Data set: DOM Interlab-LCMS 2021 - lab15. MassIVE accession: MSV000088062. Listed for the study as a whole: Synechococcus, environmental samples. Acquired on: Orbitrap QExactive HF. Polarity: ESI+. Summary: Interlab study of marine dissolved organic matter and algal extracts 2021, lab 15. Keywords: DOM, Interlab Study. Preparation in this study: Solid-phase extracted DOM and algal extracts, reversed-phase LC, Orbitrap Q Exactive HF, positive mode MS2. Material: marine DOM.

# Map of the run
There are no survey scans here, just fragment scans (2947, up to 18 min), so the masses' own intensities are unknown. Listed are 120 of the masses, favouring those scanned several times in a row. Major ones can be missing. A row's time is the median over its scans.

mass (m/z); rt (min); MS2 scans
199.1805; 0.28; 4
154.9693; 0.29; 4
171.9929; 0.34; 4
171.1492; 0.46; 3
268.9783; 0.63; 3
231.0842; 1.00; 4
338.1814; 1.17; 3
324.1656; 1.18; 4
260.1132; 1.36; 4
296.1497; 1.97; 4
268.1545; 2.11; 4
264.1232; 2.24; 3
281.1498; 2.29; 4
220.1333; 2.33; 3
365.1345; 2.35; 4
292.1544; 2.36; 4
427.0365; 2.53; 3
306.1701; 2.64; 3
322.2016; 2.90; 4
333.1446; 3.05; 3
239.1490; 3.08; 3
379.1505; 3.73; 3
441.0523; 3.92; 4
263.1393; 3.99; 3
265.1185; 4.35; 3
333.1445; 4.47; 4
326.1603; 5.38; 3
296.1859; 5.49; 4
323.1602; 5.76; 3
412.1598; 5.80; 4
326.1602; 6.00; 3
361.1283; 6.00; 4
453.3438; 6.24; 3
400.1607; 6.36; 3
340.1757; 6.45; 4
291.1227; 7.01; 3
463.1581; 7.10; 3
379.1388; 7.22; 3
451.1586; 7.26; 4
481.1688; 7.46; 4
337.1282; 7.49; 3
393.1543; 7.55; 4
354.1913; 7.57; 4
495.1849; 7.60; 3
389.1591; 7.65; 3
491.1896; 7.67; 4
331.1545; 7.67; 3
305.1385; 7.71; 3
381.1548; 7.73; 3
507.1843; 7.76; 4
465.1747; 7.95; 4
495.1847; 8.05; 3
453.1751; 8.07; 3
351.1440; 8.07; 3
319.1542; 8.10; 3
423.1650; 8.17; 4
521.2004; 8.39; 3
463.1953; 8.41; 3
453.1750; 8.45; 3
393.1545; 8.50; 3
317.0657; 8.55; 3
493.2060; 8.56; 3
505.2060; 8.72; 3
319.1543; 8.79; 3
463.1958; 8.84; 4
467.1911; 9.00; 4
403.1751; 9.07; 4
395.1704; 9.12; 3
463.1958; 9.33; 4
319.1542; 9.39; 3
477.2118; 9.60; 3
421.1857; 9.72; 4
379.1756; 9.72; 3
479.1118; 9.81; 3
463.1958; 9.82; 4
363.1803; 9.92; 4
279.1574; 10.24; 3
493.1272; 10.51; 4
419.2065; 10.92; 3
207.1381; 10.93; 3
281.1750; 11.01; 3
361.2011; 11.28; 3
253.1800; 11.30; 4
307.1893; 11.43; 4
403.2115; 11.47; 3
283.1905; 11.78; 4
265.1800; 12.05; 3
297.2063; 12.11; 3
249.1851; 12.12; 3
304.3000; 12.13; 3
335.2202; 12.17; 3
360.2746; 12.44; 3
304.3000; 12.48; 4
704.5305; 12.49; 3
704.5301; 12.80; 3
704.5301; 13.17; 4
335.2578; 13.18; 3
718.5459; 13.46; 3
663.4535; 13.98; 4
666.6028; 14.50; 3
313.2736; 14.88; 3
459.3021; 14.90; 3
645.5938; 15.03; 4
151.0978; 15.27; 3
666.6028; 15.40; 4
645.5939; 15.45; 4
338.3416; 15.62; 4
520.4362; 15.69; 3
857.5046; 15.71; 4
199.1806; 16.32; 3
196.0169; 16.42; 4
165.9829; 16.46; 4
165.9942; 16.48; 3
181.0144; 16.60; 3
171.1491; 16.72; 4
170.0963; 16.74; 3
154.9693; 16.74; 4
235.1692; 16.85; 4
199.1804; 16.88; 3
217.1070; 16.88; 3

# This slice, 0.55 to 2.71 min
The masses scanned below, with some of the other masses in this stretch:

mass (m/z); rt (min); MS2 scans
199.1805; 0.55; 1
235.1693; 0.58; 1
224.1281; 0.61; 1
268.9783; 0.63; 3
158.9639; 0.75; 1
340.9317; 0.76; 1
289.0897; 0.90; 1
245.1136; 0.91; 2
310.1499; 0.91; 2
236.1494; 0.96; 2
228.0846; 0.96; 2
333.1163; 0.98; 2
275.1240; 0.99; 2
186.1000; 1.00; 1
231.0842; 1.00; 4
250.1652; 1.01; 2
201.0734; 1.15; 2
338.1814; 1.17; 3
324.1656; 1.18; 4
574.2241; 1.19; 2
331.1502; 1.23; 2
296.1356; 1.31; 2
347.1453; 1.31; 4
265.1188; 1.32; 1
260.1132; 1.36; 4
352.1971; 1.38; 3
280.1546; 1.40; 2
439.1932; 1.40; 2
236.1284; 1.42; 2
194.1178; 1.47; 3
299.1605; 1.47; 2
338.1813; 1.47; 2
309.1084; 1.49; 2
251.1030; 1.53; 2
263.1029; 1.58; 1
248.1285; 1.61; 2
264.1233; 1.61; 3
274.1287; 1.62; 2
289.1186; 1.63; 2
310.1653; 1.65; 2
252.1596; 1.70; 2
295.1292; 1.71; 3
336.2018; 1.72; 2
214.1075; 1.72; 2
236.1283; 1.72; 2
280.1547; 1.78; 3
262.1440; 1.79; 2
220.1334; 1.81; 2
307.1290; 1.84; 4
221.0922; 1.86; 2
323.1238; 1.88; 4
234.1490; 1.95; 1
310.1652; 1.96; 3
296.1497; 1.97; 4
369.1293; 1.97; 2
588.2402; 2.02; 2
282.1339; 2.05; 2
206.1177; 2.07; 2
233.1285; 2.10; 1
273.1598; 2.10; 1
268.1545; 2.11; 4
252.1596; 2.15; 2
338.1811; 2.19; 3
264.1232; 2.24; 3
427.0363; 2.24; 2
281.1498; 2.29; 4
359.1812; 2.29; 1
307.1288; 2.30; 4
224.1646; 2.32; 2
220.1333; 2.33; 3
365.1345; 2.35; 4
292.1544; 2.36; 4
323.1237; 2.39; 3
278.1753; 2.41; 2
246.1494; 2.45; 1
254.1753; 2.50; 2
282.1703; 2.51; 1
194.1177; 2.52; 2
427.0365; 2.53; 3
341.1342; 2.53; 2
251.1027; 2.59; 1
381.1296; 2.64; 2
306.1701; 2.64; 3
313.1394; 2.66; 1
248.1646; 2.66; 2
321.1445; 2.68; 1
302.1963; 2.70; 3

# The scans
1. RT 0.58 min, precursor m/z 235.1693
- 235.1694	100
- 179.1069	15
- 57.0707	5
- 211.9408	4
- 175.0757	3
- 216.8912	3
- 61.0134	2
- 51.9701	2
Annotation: Likely formula C15H22O2 ([M+H]+, ion C15H23O2+). (p = 0.95).
Peak assignments: 57.0707: C4H9+; 179.1069: C11H15O2+ (C4H8 lost); 235.1694: C15H23O2+ precursor
Possible structures for C15H22O2 [M+H]+ (probability): 45% 3,5-Ditert-butyl-4-hydroxybenzaldehyde, CC(C)(C)c1cc(C=O)cc(C(C)(C)C)c1O; 4% 1-(4-butoxyphenyl)-2,2-dimethylpropan-1-one, CCCCOc1ccc(C(=O)C(C)(C)C)cc1; 51% not listed

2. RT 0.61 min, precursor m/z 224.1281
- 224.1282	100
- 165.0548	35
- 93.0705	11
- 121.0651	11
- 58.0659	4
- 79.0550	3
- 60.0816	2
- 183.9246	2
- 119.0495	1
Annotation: Composition C12H18NO3+; not identified further. (p = 1.00).
Peak assignments: 58.0659: C3H8N+; 60.0816: C3H10N+; 79.0550: C6H7+; 93.0705: C7H9+; 121.0651: C8H9O+; 165.0548: C9H9O3+ (C3H9N lost); 224.1282: C12H18NO3+ precursor
Possible structures for C12H18NO3 [M]+ (probability): 10% tyrosine betaine, C[N+](C)(C)C(Cc1ccc(O)cc1)C(=O)O; 5% C[N+](C)(C)CC(OC(=O)O)c1ccccc1 (in silico); 85% not listed

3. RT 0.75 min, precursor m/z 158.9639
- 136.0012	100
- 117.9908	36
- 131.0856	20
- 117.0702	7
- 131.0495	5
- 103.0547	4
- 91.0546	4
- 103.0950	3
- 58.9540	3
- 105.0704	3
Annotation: No formula scored well. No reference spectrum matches.

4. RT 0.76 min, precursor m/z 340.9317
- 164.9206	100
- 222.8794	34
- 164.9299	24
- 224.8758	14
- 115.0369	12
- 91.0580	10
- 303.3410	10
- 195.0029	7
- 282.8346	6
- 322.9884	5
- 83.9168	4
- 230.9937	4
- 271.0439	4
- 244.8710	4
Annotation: Likely inorganic or metal-containing ion. (p = 0.80)

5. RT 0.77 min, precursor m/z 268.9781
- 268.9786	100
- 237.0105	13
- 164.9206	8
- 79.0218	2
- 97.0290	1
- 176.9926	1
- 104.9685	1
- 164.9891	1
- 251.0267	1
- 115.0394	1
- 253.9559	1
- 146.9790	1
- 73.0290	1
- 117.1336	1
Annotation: No formula scored well. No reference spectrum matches.

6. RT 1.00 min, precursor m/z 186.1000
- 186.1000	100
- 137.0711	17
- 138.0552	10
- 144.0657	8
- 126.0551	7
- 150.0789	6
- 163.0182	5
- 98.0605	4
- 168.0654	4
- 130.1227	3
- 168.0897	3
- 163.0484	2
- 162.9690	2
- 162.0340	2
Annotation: Precursor loses H2O to 168.0897, 2 H2O to 150.0789. Small ions: 144.0657 C6H10NO3+. No formula scored well. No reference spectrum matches.

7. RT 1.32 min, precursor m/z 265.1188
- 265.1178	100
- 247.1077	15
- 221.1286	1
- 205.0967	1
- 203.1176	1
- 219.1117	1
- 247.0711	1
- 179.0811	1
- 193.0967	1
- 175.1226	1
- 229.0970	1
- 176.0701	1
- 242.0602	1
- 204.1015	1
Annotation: Likely formula C13H16N2O4 ([M+H]+, ion C13H17N2O4+). (p = 0.70).
Peak assignments: 221.1286: C12H17N2O2+ (CO2 lost); 229.0970: C13H13N2O2+ (2 H2O lost); 247.1077: C13H15N2O3+ (H2O lost); 265.1178: C13H17N2O4+ precursor

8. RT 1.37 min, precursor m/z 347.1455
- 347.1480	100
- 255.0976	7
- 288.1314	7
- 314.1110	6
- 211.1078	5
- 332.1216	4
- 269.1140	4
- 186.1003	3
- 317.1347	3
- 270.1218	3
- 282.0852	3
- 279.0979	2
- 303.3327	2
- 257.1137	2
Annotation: Likely formula C14H22N2O8 ([M+H]+, ion C14H23N2O8+). (p = 0.94).
Peak assignments: 211.1078: C10H15N2O3+; 255.0976: C11H15N2O5+ (C3H8O3 lost); 257.1137: C11H17N2O5+ (C3H6O3 lost); 269.1140: C12H17N2O5+ (C2H6O3 lost); 270.1218: C12H18N2O5+•; 279.0979: C13H15N2O5+; 282.0852: C12H14N2O6+•; 314.1110: C13H18N2O7+•; 317.1347: C13H21N2O7+ (CH2O lost); 332.1216: C13H20N2O8+•; 347.1480: C14H23N2O8+ precursor

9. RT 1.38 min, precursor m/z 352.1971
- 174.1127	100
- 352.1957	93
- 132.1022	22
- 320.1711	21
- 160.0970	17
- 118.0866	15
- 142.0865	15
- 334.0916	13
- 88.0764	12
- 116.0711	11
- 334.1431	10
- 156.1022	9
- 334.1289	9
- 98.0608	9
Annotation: Best ion formula, uncertain: C15H30NO8+. (p = 0.79).
Peak assignments: 88.0764: C4H10NO+; 98.0608: C5H8NO+; 116.0711: C5H10NO2+; 118.0866: C5H12NO2+; 132.1022: C6H14NO2+; 142.0865: C7H12NO2+; 156.1022: C8H14NO2+; 160.0970: C7H14NO3+; 174.1127: C8H16NO3+; 320.1711: C14H26NO7+ (CH4O lost); 352.1957: C15H30NO8+ precursor

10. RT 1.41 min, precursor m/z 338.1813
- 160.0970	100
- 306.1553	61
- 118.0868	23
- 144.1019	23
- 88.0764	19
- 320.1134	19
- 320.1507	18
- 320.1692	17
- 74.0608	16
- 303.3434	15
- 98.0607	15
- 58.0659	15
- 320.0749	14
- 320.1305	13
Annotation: Best ion formula, uncertain: C14H28NO8+. (p = 0.72).
Peak assignments: 58.0659: C3H8N+; 74.0608: C3H8NO+; 88.0764: C4H10NO+; 98.0607: C5H8NO+; 118.0868: C5H12NO2+; 144.1019: C7H14NO2+; 160.0970: C7H14NO3+; 306.1553: C13H24NO7+ (CH4O lost)

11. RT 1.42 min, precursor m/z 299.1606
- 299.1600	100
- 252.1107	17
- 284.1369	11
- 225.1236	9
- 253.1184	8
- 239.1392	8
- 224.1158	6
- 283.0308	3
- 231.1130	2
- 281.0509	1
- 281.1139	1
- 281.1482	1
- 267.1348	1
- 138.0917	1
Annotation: Likely formula C14H22N2O5 ([M+H]+, ion C14H23N2O5+). (p = 0.97).
Peak assignments: 138.0917: C8H12NO+; 224.1158: C11H16N2O3+•; 225.1236: C11H17N2O3+ (C3H6O2 lost); 231.1130: C13H15N2O2+; 239.1392: C12H19N2O3+ (C2H4O2 lost); 252.1107: C12H16N2O4+•; 253.1184: C12H17N2O4+ (C2H6O lost); 267.1348: C13H19N2O4+ (CH4O lost); 284.1369: C13H20N2O5+•; 299.1600: C14H23N2O5+ precursor

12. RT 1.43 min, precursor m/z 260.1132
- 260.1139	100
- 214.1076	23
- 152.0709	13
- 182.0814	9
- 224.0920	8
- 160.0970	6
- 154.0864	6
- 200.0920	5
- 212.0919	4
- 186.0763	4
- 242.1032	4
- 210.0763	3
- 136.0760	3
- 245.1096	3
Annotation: Likely formula C11H17NO6 ([M+H]+, ion C11H18NO6+). (p = 0.96).
Peak assignments: 136.0760: C8H10NO+; 152.0709: C8H10NO2+; 154.0864: C8H12NO2+; 160.0970: C7H14NO3+; 182.0814: C9H12NO3+ (C2H6O3 lost); 186.0763: C8H12NO4+ (C3H6O2 lost); 200.0920: C9H14NO4+ (C2H4O2 lost); 210.0763: C10H12NO4+; 212.0919: C10H14NO4+ (CH4O2 lost); 214.1076: C10H16NO4+ (CH2O2 lost); 224.0920: C11H14NO4+ (2 H2O lost); 242.1032: C11H16NO5+ (H2O lost); 260.1139: C11H18NO6+ precursor

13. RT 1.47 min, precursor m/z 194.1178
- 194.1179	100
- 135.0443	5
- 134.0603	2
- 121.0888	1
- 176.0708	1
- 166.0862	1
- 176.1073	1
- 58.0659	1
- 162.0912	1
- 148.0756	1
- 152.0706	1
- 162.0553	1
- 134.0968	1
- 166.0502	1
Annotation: Composition C11H16NO2+; not identified further. (p = 1.00).
Peak assignments: 58.0659: C3H8N+; 121.0888: C8H11N+•; 134.0603: C8H8NO+ (C3H8O lost); 134.0968: C9H12N+ (C2H4O2 lost); 135.0443: C8H7O2+ (C3H9N lost); 148.0756: C9H10NO+ (C2H6O lost); 152.0706: C8H10NO2+ (C3H6 lost); 162.0912: C10H12NO+ (CH4O lost); 166.0862: C9H12NO2+ (C2H4 lost); 176.1073: C11H14NO+ (H2O lost); 194.1179: C11H16NO2+ precursor

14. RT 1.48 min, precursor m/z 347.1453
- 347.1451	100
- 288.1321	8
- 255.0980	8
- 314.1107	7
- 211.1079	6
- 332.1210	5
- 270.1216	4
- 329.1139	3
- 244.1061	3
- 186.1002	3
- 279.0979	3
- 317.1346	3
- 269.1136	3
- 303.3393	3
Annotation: Likely formula C14H22N2O8 ([M+H]+, ion C14H23N2O8+). (p = 0.91).
Peak assignments: 211.1079: C10H15N2O3+; 244.1061: C10H16N2O5+•; 255.0980: C11H15N2O5+ (C3H8O3 lost); 269.1136: C12H17N2O5+ (C2H6O3 lost); 270.1216: C12H18N2O5+•; 279.0979: C13H15N2O5+; 288.1321: C12H20N2O6+•; 314.1107: C13H18N2O7+•; 317.1346: C13H21N2O7+ (CH2O lost); 347.1451: C14H23N2O8+ precursor

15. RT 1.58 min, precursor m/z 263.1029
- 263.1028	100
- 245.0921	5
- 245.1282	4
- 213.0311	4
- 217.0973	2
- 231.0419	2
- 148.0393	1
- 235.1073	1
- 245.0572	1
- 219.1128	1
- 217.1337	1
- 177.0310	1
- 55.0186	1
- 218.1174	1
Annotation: Likely formula C13H14N2O4 ([M+H]+, ion C13H15N2O4+).

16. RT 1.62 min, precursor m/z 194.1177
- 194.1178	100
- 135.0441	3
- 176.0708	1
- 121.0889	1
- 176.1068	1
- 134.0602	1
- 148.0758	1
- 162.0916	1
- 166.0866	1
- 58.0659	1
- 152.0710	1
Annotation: Composition C11H16NO2+; not identified further. (p = 1.00).
Peak assignments: 58.0659: C3H8N+; 121.0889: C8H11N+•; 134.0602: C8H8NO+ (C3H8O lost); 135.0441: C8H7O2+ (C3H9N lost); 148.0758: C9H10NO+ (C2H6O lost); 152.0710: C8H10NO2+ (C3H6 lost); 162.0916: C10H12NO+ (CH4O lost); 166.0866: C9H12NO2+ (C2H4 lost); 176.1068: C11H14NO+ (H2O lost); 194.1178: C11H16NO2+ precursor

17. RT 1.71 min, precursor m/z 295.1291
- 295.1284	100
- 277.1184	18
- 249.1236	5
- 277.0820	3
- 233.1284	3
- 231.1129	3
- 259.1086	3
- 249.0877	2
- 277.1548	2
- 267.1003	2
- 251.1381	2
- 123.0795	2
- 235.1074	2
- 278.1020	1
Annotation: Composition C14H19N2O5+; not identified further. (p = 0.95).
Peak assignments: 231.1129: C13H15N2O2+ (CH2O2 + H2O lost); 233.1284: C13H17N2O2+ (CH2O3 lost); 249.0877: C12H13N2O4+ (C2H6O lost); 249.1236: C13H17N2O3+ (CH2O2 lost); 259.1086: C14H15N2O3+ (2 H2O lost); 277.1184: C14H17N2O4+ (H2O lost); 295.1284: C14H19N2O5+ precursor

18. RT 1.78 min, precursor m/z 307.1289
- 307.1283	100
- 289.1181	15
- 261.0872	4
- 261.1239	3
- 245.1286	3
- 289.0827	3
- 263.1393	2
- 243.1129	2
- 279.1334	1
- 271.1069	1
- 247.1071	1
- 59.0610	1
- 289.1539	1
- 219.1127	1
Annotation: Composition C15H19N2O5+; not identified further.

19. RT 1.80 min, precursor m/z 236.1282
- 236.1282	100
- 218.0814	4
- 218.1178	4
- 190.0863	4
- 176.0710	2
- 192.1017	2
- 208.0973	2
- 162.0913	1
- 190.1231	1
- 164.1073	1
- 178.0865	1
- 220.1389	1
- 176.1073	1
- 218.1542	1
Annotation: Composition C13H18NO3+; not identified further. (p = 1.00).
Peak assignments: 162.0913: C10H12NO+ (C3H6O2 lost); 164.1073: C10H14NO+ (C3H4O2 lost); 176.0710: C10H10NO2+ (C3H8O lost); 176.1073: C11H14NO+ (C2H4O2 lost); 178.0865: C10H12NO2+ (C3H6O lost); 190.0863: C11H12NO2+ (C2H6O lost); 190.1231: C12H16NO+ (CH2O2 lost); 192.1017: C11H14NO2+ (C2H4O lost); 208.0973: C11H14NO3+ (C2H4 lost); 218.1178: C13H16NO2+ (H2O lost); 236.1282: C13H18NO3+ precursor

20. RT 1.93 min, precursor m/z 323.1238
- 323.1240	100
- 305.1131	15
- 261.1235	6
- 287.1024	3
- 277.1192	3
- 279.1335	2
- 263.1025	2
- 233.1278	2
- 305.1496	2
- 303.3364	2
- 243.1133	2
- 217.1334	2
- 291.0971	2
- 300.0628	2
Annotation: Composition C15H19N2O6+; not identified further. (p = 0.99).
Peak assignments: 217.1334: C13H17N2O+; 243.1133: C14H15N2O2+ (CH4O4 lost); 261.1235: C14H17N2O3+ (CH2O3 lost); 277.1192: C14H17N2O4+ (CH2O2 lost); 305.1131: C15H17N2O5+ (H2O lost); 323.1240: C15H19N2O6+ precursor

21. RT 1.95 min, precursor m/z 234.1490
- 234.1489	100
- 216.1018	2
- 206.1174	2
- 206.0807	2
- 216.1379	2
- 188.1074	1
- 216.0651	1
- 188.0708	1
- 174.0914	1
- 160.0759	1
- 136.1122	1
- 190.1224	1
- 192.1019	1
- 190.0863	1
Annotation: Composition C14H20NO2+; not identified further. (p = 0.95).
Peak assignments: 136.1122: C9H14N+ (C5H6O2 lost); 160.0759: C10H10NO+ (C4H10O lost); 174.0914: C11H12NO+ (C3H8O lost); 188.1074: C12H14NO+ (C2H6O lost); 190.0863: C11H12NO2+ (C3H8 lost); 190.1224: C12H16NO+ (C2H4O lost); 192.1019: C11H14NO2+ (C3H6 lost); 206.1174: C12H16NO2+ (C2H4 lost); 234.1489: C14H20NO2+ precursor

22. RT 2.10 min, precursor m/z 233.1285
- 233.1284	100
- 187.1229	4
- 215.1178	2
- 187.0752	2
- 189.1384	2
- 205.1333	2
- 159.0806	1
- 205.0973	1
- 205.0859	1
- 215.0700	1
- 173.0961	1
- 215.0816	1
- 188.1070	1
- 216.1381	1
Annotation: Likely formula C13H16N2O2 ([M+H]+, ion C13H17N2O2+). (p = 0.78).
Peak assignments: 159.0806: C11H11O+ (C2H6N2O lost); 173.0961: C12H13O+ (CH4N2O lost); 187.0752: C12H11O2+ (CH6N2 lost); 187.1229: C12H15N2+ (CH2O2 lost); 188.1070: C12H14NO+ (CH3NO lost); 189.1384: C12H17N2+ (CO2 lost); 205.0973: C11H13N2O2+ (C2H4 lost); 205.1333: C12H17N2O+ (CO lost); 215.1178: C13H15N2O+ (H2O lost); 233.1284: C13H17N2O2+ precursor

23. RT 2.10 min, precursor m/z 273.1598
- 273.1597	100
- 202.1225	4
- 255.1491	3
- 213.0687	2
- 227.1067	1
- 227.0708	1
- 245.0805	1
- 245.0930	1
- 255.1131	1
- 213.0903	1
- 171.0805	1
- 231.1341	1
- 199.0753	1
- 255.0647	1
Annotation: Best ion formula, uncertain: C16H21N2O2+. (p = 0.69).
Peak assignments: 171.0805: C12H11O+; 199.0753: C13H11O2+ (C3H10N2 lost); 202.1225: C13H16NO+ (C3H5NO lost); 227.1067: C15H15O2+ (CH6N2 lost); 255.1491: C16H19N2O+ (H2O lost); 273.1597: C16H21N2O2+ precursor

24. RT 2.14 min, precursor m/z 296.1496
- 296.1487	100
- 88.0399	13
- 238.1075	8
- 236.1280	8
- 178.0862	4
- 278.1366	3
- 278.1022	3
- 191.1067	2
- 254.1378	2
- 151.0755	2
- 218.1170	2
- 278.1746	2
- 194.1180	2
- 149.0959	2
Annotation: Composition C15H22NO5+; not identified further. (p = 0.99).
Peak assignments: 88.0399: C3H6NO2+; 149.0959: C10H13O+; 151.0755: C9H11O2+; 178.0862: C10H12NO2+; 191.1067: C12H15O2+; 194.1180: C11H16NO2+; 238.1075: C12H16NO4+ (C3H6O lost); 296.1487: C15H22NO5+ precursor

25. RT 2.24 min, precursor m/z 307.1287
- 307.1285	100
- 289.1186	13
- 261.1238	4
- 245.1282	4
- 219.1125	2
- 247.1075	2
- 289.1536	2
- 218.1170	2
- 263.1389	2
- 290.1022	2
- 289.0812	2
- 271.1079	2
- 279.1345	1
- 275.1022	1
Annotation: Composition C15H19N2O5+; not identified further. (p = 0.99).
Peak assignments: 261.1238: C14H17N2O3+ (CH2O2 lost); 271.1079: C15H15N2O3+ (2 H2O lost); 279.1345: C14H19N2O4+ (CO lost); 289.1186: C15H17N2O4+ (H2O lost); 290.1022: C15H16NO5+ (NH3 lost); 307.1285: C15H19N2O5+ precursor

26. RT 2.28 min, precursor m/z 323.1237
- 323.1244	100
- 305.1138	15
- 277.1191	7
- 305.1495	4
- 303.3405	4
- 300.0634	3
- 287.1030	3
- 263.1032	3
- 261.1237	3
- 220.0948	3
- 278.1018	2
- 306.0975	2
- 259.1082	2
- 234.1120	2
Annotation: Best ion formula, uncertain: C15H19N2O6+. (p = 0.87).
Peak assignments: 259.1082: C14H15N2O3+ (CH2O2 + H2O lost); 261.1237: C14H17N2O3+ (CH2O3 lost); 263.1032: C13H15N2O4+ (C2H4O2 lost); 277.1191: C14H17N2O4+ (CH2O2 lost); 287.1030: C15H15N2O4+ (2 H2O lost); 305.1138: C15H17N2O5+ (H2O lost); 306.0975: C15H16NO6+ (NH3 lost); 323.1244: C15H19N2O6+ precursor

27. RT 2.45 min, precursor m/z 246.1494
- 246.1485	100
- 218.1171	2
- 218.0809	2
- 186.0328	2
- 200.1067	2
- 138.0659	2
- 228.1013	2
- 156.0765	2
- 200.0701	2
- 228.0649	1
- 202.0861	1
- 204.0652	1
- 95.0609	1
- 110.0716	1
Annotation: Best ion formula, uncertain: C15H20NO2+.

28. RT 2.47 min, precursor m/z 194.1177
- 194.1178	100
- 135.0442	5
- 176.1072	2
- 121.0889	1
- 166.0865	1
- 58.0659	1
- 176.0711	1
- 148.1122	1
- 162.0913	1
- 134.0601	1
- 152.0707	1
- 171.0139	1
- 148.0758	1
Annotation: Composition C11H16NO2+; not identified further. (p = 1.00).
Peak assignments: 58.0659: C3H8N+; 121.0889: C8H11N+•; 134.0601: C8H8NO+ (C3H8O lost); 135.0442: C8H7O2+ (C3H9N lost); 148.0758: C9H10NO+ (C2H6O lost); 148.1122: C10H14N+ (CH2O2 lost); 152.0707: C8H10NO2+ (C3H6 lost); 162.0913: C10H12NO+ (CH4O lost); 166.0865: C9H12NO2+ (C2H4 lost); 176.1072: C11H14NO+ (H2O lost); 194.1178: C11H16NO2+ precursor

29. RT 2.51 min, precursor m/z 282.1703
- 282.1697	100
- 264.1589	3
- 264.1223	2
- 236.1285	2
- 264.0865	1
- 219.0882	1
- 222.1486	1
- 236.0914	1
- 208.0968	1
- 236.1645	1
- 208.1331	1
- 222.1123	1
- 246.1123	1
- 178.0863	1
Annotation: Composition C15H24NO4+; not identified further.

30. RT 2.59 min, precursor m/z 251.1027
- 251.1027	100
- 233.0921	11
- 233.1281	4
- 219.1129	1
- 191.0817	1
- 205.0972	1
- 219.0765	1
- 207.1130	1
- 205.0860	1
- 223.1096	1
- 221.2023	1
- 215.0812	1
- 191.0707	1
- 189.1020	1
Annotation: Composition C12H15N2O4+; not identified further. (p = 0.99).
Peak assignments: 189.1020: C11H13N2O+ (CH2O3 lost); 191.0707: C11H11O3+ (CH4N2O lost); 191.0817: C10H11N2O2+ (C2H4O2 lost); 205.0972: C11H13N2O2+ (CH2O2 lost); 207.1130: C11H15N2O2+ (CO2 lost); 219.0765: C11H11N2O3+ (CH4O lost); 233.0921: C12H13N2O3+ (H2O lost); 251.1027: C12H15N2O4+ precursor

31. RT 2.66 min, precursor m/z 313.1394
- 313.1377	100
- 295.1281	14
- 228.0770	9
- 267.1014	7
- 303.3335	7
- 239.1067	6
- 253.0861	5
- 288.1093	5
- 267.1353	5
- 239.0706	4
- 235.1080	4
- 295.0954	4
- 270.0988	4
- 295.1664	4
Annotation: Precursor loses CH2O2 to 267.1353. No formula scored well. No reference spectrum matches.

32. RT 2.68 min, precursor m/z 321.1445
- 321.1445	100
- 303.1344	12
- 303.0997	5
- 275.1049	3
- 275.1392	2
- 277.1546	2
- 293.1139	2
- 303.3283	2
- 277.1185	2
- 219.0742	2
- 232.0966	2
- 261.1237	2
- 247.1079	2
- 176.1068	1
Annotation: Composition C16H21N2O5+; not identified further. (p = 0.98).
Peak assignments: 176.1068: C11H14NO+; 247.1079: C13H15N2O3+ (C3H6O2 lost); 261.1237: C14H17N2O3+ (C2H4O2 lost); 275.1392: C15H19N2O3+ (CH2O2 lost); 277.1185: C14H17N2O4+ (C2H4O lost); 277.1546: C15H21N2O3+ (CO2 lost); 293.1139: C14H17N2O5+ (C2H4 lost); 303.1344: C16H19N2O4+ (H2O lost); 321.1445: C16H21N2O5+ precursor

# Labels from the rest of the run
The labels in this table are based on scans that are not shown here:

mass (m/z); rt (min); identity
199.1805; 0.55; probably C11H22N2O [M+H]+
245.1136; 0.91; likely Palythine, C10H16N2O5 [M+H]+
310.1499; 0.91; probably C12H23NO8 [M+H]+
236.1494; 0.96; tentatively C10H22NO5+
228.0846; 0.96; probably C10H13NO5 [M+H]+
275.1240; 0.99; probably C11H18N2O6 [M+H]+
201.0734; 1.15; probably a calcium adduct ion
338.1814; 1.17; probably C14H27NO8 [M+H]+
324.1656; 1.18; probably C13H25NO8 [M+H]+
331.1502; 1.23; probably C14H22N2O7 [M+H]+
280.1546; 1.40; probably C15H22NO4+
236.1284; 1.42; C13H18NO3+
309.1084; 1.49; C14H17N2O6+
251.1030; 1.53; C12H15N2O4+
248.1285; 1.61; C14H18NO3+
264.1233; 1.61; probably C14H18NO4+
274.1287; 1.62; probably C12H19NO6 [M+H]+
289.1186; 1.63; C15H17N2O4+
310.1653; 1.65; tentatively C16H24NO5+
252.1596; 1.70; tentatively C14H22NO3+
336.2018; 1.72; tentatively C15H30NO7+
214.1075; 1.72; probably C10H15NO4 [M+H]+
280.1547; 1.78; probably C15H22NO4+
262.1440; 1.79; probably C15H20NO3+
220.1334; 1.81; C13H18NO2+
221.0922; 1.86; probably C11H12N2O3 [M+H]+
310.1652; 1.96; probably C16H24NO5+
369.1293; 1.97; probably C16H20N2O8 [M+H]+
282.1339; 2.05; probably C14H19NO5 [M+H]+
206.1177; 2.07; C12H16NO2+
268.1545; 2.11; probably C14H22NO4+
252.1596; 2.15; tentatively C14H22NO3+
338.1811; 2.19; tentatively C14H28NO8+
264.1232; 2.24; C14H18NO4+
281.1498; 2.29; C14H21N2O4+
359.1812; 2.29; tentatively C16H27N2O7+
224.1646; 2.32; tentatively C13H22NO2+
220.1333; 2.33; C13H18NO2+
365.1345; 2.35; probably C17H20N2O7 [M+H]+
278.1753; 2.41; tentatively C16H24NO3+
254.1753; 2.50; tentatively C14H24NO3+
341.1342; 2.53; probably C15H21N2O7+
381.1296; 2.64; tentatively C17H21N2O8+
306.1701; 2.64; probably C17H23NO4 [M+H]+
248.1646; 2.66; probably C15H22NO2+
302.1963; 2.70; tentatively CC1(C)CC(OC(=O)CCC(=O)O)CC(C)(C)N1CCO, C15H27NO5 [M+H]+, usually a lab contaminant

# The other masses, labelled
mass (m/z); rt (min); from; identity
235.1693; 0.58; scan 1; probably C15H22O2 [M+H]+
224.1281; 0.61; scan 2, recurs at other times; C12H18NO3+ (perhaps background, or a peak's tail)
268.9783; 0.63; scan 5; no label
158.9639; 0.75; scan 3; no label
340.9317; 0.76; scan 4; probably an inorganic or metal-containing ion
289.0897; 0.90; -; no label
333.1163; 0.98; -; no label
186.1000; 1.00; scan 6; no label
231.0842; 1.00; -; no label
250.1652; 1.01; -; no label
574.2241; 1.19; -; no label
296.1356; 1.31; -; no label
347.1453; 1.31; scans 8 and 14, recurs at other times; probably C14H22N2O8 [M+H]+ (perhaps background, or a peak's tail)
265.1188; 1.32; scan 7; probably C13H16N2O4 [M+H]+
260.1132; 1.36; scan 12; probably C11H17NO6 [M+H]+
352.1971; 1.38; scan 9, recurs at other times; tentatively C15H30NO8+ (perhaps background, or a peak's tail)
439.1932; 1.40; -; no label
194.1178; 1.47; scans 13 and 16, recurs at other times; C11H16NO2+ (perhaps background, or a peak's tail)
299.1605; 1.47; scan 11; probably C14H22N2O5 [M+H]+
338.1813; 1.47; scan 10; tentatively C14H28NO8+
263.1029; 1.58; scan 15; probably C13H14N2O4 [M+H]+
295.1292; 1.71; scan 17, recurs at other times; C14H19N2O5+ (perhaps background, or a peak's tail)
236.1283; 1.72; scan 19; C13H18NO3+
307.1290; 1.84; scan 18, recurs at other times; probably C15H19N2O5+ (perhaps background, or a peak's tail)
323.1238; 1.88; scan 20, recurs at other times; C15H19N2O6+ (perhaps background, or a peak's tail)
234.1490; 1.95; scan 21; C14H20NO2+
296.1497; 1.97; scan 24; C15H22NO5+
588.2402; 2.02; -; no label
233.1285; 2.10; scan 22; probably C13H16N2O2 [M+H]+
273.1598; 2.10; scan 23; tentatively C16H21N2O2+
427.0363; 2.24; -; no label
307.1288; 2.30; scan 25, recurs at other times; C15H19N2O5+ (perhaps background, or a peak's tail)
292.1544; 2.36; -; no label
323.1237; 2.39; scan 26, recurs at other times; tentatively C15H19N2O6+ (perhaps background, or a peak's tail)
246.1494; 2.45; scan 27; tentatively C15H20NO2+
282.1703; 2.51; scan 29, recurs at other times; probably C15H24NO4+ (perhaps background, or a peak's tail)
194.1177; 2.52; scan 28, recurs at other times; C11H16NO2+ (perhaps background, or a peak's tail)
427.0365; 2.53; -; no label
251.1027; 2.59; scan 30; C12H15N2O4+
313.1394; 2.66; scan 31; no label
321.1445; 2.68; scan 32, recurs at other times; C16H21N2O5+ (perhaps background, or a peak's tail)